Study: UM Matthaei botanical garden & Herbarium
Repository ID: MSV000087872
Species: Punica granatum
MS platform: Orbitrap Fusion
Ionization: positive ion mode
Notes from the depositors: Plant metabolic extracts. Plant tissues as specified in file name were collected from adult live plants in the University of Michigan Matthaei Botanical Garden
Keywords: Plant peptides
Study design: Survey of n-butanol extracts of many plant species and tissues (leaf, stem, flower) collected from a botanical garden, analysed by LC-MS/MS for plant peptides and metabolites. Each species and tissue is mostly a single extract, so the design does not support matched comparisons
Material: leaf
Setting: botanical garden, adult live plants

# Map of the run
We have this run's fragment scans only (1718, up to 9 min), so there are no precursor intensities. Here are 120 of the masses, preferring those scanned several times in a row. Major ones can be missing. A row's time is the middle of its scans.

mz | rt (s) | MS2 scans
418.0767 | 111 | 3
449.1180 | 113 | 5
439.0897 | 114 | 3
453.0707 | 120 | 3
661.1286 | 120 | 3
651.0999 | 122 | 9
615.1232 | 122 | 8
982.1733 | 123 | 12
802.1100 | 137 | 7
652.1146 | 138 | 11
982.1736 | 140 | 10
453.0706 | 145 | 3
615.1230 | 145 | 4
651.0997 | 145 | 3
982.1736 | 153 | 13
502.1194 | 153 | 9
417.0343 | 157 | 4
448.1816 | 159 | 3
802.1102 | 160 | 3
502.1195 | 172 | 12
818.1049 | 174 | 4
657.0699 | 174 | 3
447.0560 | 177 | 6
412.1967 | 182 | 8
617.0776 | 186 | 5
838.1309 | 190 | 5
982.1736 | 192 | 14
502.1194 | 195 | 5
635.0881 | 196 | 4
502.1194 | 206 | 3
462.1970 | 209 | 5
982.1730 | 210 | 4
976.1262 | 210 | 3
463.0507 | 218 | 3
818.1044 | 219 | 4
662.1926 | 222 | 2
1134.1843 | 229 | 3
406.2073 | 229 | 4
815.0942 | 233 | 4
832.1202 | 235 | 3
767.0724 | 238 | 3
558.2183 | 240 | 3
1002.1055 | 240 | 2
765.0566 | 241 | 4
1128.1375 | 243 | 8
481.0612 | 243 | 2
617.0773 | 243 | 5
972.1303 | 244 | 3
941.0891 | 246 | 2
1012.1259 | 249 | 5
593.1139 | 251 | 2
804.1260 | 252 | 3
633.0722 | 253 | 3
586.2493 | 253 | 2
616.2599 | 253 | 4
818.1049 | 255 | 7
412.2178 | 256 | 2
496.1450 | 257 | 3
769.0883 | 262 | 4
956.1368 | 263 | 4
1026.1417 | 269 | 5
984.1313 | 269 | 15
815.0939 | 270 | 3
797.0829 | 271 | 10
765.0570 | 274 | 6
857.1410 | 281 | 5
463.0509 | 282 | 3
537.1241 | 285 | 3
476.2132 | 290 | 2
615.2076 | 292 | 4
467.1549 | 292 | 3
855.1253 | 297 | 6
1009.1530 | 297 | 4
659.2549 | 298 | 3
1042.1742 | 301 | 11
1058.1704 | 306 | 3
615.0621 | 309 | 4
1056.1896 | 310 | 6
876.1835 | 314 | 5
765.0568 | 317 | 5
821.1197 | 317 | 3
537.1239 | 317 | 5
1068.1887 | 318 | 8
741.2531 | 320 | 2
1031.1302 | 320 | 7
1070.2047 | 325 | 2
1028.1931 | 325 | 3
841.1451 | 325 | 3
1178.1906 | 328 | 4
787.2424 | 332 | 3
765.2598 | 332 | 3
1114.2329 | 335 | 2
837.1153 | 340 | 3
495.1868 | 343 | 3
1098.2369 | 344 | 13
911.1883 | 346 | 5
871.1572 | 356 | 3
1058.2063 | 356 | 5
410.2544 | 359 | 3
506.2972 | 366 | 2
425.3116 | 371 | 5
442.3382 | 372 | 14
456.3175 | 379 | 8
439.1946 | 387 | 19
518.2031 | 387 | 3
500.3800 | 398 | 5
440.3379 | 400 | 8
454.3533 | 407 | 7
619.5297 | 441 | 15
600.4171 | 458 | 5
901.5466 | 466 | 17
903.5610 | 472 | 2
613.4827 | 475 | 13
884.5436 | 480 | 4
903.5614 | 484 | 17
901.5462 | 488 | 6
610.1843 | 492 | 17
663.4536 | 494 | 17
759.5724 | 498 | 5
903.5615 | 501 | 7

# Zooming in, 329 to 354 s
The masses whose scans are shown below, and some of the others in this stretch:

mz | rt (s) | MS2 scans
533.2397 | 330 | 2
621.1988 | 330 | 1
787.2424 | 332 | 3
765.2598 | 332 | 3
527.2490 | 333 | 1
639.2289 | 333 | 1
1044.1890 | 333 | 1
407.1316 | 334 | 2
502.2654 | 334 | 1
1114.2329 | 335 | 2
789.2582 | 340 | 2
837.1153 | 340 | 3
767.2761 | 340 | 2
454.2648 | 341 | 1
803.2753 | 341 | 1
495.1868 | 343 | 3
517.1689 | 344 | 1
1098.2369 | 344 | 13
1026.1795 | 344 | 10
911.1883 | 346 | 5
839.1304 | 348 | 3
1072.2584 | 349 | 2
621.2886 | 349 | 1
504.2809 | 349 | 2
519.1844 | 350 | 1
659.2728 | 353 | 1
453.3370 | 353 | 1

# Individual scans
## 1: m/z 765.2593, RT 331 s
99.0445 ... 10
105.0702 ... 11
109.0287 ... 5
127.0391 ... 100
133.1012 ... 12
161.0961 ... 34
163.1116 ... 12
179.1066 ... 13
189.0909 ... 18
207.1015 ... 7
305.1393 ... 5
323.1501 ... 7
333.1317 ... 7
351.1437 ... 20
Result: Ion formula probably C36H45O18+.
Peaks: 351.1437 C18H23O7+; 323.1501 C17H23O6+; 305.1393 C17H21O5+; 207.1015 C12H15O3+; 189.0909 C12H13O2+; 179.1066 C11H15O2+; 163.1116 C11H15O+; 161.0961 C11H13O+; 133.1012 C10H13+; 109.0287 C6H5O2+; 105.0702 C8H9+; 99.0445 C5H7O2+

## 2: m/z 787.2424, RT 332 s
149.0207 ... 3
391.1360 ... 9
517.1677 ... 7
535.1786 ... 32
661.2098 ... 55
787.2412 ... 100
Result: Ion formula probably C36H44NaO18+.
Peaks: 787.2412 C36H44NaO18+ (precursor); 661.2098 C30H38NaO15+ loss of C6H6O3; 535.1786 C24H32NaO12+; 517.1677 C24H30NaO11+; 391.1360 C18H24NaO8+; 149.0207 C6H6NaO3+

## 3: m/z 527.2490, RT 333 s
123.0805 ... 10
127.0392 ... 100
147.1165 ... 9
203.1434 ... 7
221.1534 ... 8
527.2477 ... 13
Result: Ion formula C26H39O11+; adduct and structure open. A better scan would help confirm this.
Peaks: 527.2477 C26H39O11+ (precursor); 221.1534 C14H21O2+; 203.1434 C14H19O+; 147.1165 C11H15+; 123.0805 C8H11O+

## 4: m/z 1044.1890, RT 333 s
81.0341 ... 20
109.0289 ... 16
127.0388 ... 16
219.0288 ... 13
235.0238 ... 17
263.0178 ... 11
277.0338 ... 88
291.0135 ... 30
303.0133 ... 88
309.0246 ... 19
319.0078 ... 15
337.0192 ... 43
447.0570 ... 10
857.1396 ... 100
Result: Ion formula probably C45H42NO28+. Another ion of the same compound would help confirm this.
Peaks: 857.1396 C38H33O23+ loss of C7H9NO5; 447.0570 C20H15O12+; 337.0192 C14H9O10+; 309.0246 C13H9O9+; 291.0135 C13H7O8+; 277.0338 C13H9O7+; 263.0178 C12H7O7+; 235.0238 C11H7O6+; 219.0288 C11H7O5+; 109.0289 C6H5O2+; 81.0341 C5H5O+

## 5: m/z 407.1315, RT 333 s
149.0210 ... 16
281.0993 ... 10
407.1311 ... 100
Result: Ion formula C18H24NaO9+; adduct and structure open.
Peaks: 407.1311 C18H24NaO9+ (precursor); 281.0993 C12H18NaO6+ loss of C6H6O3; 149.0210 C6H6NaO3+

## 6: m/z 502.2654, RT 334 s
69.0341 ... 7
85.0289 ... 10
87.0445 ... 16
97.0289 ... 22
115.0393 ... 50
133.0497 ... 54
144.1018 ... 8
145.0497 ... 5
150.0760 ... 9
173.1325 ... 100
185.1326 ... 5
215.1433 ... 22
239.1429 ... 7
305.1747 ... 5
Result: Likely formula C24H36O10 ([M+NH4]+, ion C24H40NO10+).
Peaks: 305.1747 C18H25O4+ loss of C6H15NO6; 239.1429 C17H19O+; 215.1433 C15H19O+; 185.1326 C14H17+; 173.1325 C13H17+; 150.0760 C5H12NO4+; 145.0497 C6H9O4+; 133.0497 C5H9O4+; 115.0393 C5H7O3+; 97.0289 C5H5O2+; 87.0445 C4H7O2+; 85.0289 C4H5O2+; 69.0341 C4H5O+

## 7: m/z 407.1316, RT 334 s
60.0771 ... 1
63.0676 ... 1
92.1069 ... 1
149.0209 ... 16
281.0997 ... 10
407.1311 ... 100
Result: Ion formula C18H24NaO9+; adduct and structure open.
Peaks: 407.1311 C18H24NaO9+ (precursor); 281.0997 C12H18NaO6+ loss of C6H6O3; 149.0209 C6H6NaO3+

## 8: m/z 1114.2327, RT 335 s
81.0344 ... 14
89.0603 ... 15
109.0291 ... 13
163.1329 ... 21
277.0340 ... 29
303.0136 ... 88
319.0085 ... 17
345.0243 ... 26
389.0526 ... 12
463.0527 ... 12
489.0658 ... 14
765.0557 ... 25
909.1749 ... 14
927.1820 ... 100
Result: Low-mass fragments fit 163.1329 C8H19O3+, 109.0291 C6H5O2+, 89.0603 C4H9O2+. No formula scored well. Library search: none.

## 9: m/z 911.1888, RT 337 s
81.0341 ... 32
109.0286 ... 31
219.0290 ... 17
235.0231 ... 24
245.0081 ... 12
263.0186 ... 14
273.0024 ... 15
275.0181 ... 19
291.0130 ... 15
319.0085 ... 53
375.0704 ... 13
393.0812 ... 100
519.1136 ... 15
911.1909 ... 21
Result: Low-mass fragments fit 109.0286 C6H5O2+, 81.0341 C5H5O+. No formula scored well. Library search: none.

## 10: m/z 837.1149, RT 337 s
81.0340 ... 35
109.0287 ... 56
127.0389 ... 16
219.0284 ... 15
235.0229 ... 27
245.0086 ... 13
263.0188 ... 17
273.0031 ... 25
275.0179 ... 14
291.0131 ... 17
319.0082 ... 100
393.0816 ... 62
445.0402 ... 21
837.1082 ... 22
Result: Low-mass fragments fit 109.0287 C6H5O2+, 81.0340 C5H5O+. No formula scored well. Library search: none.

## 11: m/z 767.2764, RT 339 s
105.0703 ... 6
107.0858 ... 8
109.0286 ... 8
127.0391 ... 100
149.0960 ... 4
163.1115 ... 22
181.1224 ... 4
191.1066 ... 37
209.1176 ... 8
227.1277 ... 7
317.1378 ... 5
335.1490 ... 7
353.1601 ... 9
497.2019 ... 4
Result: Low-mass fragments fit 109.0286 C6H5O2+, 107.0858 C8H11+, 105.0703 C8H9+. No formula scored well. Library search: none.

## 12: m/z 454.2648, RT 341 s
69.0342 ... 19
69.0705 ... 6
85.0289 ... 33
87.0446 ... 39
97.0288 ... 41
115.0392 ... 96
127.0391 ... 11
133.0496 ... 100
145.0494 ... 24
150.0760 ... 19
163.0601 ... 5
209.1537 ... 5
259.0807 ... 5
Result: Likely formula C20H36O10 ([M+NH4]+, ion C20H40NO10+). Likely class: Fatty Acyls.
Peaks: 209.1537 C13H21O2+; 163.0601 C6H11O5+; 150.0760 C5H12NO4+; 145.0494 C6H9O4+; 133.0496 C5H9O4+; 115.0392 C5H7O3+; 97.0288 C5H5O2+; 87.0446 C4H7O2+; 85.0289 C4H5O2+; 69.0705 C5H9+; 69.0342 C4H5O+

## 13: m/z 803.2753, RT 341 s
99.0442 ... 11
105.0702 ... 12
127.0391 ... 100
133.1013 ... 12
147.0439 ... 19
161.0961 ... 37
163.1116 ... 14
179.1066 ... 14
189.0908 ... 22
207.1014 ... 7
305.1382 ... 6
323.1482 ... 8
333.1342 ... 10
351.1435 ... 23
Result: Low-mass fragments fit 133.1013 C10H13+, 105.0702 C8H9+, 99.0442 C5H7O2+. No formula scored well. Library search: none.

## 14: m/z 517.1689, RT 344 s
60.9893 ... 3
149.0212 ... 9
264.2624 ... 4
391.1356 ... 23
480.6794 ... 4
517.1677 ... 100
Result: Candidate ion formulas, none certain: C24H30NaO11+ 0.23. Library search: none.

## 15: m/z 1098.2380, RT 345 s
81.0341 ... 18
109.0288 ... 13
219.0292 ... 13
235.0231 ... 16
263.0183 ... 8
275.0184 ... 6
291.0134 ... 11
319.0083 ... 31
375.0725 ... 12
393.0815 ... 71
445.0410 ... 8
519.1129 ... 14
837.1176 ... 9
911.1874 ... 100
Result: Ion formula probably C49H48NO28+.
Peaks: 911.1874 C42H39O23+ loss of C7H9NO5; 519.1129 C24H23O13+; 445.0410 C20H13O12+; 393.0815 C18H17O10+; 375.0725 C18H15O9+; 291.0134 C13H7O8+; 275.0184 C13H7O7+; 263.0183 C12H7O7+; 235.0231 C11H7O6+; 219.0292 C11H7O5+; 109.0288 C6H5O2+; 81.0341 C5H5O+

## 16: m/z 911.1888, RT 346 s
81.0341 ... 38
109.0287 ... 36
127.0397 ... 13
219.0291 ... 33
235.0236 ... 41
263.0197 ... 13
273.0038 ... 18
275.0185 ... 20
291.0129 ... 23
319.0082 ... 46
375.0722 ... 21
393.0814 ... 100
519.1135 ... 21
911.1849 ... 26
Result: Low-mass fragments fit 109.0287 C6H5O2+, 81.0341 C5H5O+. No formula scored well. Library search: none.

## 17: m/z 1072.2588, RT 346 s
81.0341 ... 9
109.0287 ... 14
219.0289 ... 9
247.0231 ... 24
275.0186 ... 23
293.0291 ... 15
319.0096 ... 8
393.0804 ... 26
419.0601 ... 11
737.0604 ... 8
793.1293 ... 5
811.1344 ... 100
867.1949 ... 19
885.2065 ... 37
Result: Low-mass fragments fit 109.0287 C6H5O2+, 81.0341 C5H5O+. No formula scored well. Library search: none.

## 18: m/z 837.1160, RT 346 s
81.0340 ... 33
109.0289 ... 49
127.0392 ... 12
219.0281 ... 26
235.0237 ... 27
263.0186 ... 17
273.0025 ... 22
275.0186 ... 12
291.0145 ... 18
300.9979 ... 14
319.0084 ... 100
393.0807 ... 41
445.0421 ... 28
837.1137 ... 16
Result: Low-mass fragments fit 109.0289 C6H5O2+, 81.0340 C5H5O+. No formula scored well. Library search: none.

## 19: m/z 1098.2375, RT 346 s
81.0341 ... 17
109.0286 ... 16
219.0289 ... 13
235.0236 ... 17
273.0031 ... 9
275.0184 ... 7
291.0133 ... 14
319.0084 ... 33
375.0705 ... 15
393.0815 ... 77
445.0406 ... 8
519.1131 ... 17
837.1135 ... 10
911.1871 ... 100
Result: Ion formula probably C49H48NO28+.
Peaks: 911.1871 C42H39O23+ loss of C7H9NO5; 837.1135 C38H29O22+; 519.1131 C24H23O13+; 445.0406 C20H13O12+; 393.0815 C18H17O10+; 375.0705 C18H15O9+; 291.0133 C13H7O8+; 275.0184 C13H7O7+; 235.0236 C11H7O6+; 219.0289 C11H7O5+; 109.0286 C6H5O2+; 81.0341 C5H5O+

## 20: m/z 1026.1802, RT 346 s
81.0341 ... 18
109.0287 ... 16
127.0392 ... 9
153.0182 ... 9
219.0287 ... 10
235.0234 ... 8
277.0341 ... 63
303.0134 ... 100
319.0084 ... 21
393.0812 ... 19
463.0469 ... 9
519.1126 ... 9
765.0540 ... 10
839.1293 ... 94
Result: Ion formula probably C45H40NO27+. Likely class: Tannins.
Peaks: 839.1293 C38H31O22+ loss of C7H9NO5; 765.0540 C34H21O21+; 519.1126 C24H23O13+; 393.0812 C18H17O10+; 277.0341 C13H9O7+; 235.0234 C11H7O6+; 219.0287 C11H7O5+; 153.0182 C7H5O4+; 109.0287 C6H5O2+; 81.0341 C5H5O+

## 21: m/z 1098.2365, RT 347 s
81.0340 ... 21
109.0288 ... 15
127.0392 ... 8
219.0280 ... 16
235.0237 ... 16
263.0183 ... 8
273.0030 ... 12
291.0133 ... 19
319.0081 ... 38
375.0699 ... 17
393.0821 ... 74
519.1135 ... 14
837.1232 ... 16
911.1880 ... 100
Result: Ion formula probably C49H48NO28+.
Peaks: 911.1880 C42H39O23+ loss of C7H9NO5; 837.1232 C31H33O27+; 519.1135 C24H23O13+; 393.0821 C18H17O10+; 375.0699 C18H15O9+; 291.0133 C13H7O8+; 263.0183 C12H7O7+; 235.0237 C11H7O6+; 219.0280 C11H7O5+; 109.0288 C6H5O2+; 81.0340 C5H5O+

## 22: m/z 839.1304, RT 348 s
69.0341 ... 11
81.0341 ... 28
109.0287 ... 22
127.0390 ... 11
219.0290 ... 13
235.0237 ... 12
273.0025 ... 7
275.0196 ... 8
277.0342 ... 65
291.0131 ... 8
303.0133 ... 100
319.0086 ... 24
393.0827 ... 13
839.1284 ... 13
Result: Likely formula C38H30O22 ([M+H]+, ion C38H31O22+). Likely class: Tannins.
Peaks: 839.1284 C38H31O22+ (precursor); 393.0827 C18H17O10+; 291.0131 C13H7O8+; 277.0342 C13H9O7+; 275.0196 C13H7O7+; 235.0237 C11H7O6+; 219.0290 C11H7O5+; 109.0287 C6H5O2+; 81.0341 C5H5O+; 69.0341 C4H5O+

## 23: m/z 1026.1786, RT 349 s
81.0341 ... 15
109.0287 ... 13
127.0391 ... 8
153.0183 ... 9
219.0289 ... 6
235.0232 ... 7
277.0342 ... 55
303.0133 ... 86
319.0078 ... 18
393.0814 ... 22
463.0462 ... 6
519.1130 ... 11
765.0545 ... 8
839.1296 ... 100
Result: Ion formula probably C45H40NO27+. Likely class: Tannins.
Peaks: 839.1296 C38H31O22+ loss of C7H9NO5; 765.0545 C34H21O21+; 519.1130 C24H23O13+; 393.0814 C18H17O10+; 277.0342 C13H9O7+; 235.0232 C11H7O6+; 219.0289 C11H7O5+; 153.0183 C7H5O4+; 109.0287 C6H5O2+; 81.0341 C5H5O+

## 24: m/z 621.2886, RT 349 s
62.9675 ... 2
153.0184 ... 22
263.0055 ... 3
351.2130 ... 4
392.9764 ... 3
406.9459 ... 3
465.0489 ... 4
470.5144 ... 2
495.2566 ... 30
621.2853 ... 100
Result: Ion formula probably C30H46NaO12+.
Peaks: 621.2853 C30H46NaO12+ (precursor); 495.2566 C24H40NaO9+ loss of C6H6O3; 351.2130 C18H32NaO5+; 153.0184 C7H5O4+

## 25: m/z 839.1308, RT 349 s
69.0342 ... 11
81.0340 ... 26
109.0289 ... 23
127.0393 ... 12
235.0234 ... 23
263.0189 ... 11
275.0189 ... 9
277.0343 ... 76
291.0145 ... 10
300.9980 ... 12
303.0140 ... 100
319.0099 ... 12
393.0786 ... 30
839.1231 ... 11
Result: Likely formula C38H30O22 ([M+H]+, ion C38H31O22+). Likely class: Tannins.
Peaks: 839.1231 C38H31O22+ (precursor); 291.0145 C13H7O8+; 277.0343 C13H9O7+; 275.0189 C13H7O7+; 263.0189 C12H7O7+; 235.0234 C11H7O6+; 109.0289 C6H5O2+; 81.0340 C5H5O+; 69.0342 C4H5O+

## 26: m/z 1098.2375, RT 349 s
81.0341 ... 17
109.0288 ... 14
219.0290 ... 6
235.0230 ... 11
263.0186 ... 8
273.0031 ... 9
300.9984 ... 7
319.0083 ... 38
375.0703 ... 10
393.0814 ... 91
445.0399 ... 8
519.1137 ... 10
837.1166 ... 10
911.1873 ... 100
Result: Ion formula probably C49H48NO28+.
Peaks: 911.1873 C42H39O23+ loss of C7H9NO5; 837.1166 C38H29O22+; 519.1137 C24H23O13+; 445.0399 C20H13O12+; 393.0814 C18H17O10+; 375.0703 C18H15O9+; 263.0186 C12H7O7+; 235.0230 C11H7O6+; 219.0290 C11H7O5+; 109.0288 C6H5O2+; 81.0341 C5H5O+

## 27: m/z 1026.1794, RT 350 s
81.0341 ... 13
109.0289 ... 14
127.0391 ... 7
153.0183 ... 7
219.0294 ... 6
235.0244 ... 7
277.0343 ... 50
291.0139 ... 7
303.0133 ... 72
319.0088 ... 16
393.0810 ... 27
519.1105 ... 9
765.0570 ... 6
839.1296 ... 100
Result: Ion formula probably C45H40NO27+. Likely class: Tannins.
Peaks: 839.1296 C38H31O22+ loss of C7H9NO5; 765.0570 C34H21O21+; 393.0810 C18H17O10+; 291.0139 C13H7O8+; 277.0343 C13H9O7+; 235.0244 C11H7O6+; 219.0294 C11H7O5+; 153.0183 C7H5O4+; 109.0289 C6H5O2+; 81.0341 C5H5O+

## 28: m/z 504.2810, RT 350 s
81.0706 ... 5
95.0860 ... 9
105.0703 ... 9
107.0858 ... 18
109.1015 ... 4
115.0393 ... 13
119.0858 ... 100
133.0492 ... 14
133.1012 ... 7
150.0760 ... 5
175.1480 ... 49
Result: Likely formula C24H38O10 ([M+NH4]+, ion C24H42NO10+). Likely class: Fatty Acyls.
Peaks: 175.1480 C13H19+; 150.0760 C5H12NO4+; 133.1012 C10H13+; 133.0492 C5H9O4+; 119.0858 C9H11+; 115.0393 C5H7O3+; 109.1015 C8H13+; 107.0858 C8H11+; 105.0703 C8H9+; 95.0860 C7H11+; 81.0706 C6H9+

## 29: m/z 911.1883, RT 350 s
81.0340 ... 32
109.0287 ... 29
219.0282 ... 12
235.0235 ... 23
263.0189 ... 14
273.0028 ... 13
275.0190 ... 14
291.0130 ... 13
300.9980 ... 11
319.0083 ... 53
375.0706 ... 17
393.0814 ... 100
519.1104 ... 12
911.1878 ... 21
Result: Low-mass fragments fit 109.0287 C6H5O2+, 81.0340 C5H5O+. No formula scored well. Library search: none.

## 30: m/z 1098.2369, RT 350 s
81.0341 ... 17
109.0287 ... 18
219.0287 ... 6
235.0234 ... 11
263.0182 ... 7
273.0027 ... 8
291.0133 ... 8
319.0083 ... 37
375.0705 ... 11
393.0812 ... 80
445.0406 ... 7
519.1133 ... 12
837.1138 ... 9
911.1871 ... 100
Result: Ion formula probably C49H48NO28+.
Peaks: 911.1871 C42H39O23+ loss of C7H9NO5; 837.1138 C38H29O22+; 519.1133 C24H23O13+; 445.0406 C20H13O12+; 393.0812 C18H17O10+; 375.0705 C18H15O9+; 291.0133 C13H7O8+; 263.0182 C12H7O7+; 235.0234 C11H7O6+; 219.0287 C11H7O5+; 109.0287 C6H5O2+; 81.0341 C5H5O+

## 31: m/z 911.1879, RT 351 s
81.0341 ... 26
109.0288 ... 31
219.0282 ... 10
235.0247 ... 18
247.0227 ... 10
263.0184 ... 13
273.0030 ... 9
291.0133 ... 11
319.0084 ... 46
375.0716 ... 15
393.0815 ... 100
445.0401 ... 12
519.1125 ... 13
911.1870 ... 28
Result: Low-mass fragments fit 109.0288 C6H5O2+, 81.0341 C5H5O+. No formula scored well. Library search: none.

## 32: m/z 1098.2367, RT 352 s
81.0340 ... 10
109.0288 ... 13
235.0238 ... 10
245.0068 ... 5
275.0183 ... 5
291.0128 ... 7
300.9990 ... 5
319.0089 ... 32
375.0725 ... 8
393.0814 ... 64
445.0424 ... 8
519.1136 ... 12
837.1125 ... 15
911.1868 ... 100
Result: Ion formula probably C49H48NO28+.
Peaks: 911.1868 C42H39O23+ loss of C7H9NO5; 837.1125 C38H29O22+; 519.1136 C24H23O13+; 445.0424 C20H13O12+; 393.0814 C18H17O10+; 375.0725 C18H15O9+; 291.0128 C13H7O8+; 275.0183 C13H7O7+; 235.0238 C11H7O6+; 109.0288 C6H5O2+; 81.0340 C5H5O+

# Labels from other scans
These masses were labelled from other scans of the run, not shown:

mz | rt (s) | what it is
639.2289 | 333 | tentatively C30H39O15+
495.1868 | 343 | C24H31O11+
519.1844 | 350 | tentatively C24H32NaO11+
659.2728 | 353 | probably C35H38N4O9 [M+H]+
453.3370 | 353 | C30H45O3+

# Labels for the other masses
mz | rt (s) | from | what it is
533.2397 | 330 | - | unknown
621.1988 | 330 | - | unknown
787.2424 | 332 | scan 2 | tentatively C36H44NaO18+
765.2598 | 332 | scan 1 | tentatively C36H45O18+
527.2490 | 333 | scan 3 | probably C26H39O11+
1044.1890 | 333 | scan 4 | tentatively C45H42NO28+
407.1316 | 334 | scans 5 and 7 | C18H24NaO9+
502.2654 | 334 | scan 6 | probably C24H36O10 [M+NH4]+
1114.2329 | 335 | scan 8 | unknown
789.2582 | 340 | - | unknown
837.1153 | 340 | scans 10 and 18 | unknown
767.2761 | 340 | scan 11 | unknown
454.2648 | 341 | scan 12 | probably C20H36O10 [M+NH4]+
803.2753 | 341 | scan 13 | unknown
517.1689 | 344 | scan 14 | unknown
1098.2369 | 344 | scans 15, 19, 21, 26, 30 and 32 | tentatively C49H48NO28+
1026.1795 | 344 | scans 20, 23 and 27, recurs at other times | tentatively C45H40NO27+ (perhaps background, or a peak's tail)
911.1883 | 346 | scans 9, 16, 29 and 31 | unknown
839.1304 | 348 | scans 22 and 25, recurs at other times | probably C38H30O22 [M+H]+ (perhaps background, or a peak's tail)
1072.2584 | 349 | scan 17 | unknown
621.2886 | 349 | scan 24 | tentatively C30H46NaO12+
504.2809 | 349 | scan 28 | probably C24H38O10 [M+NH4]+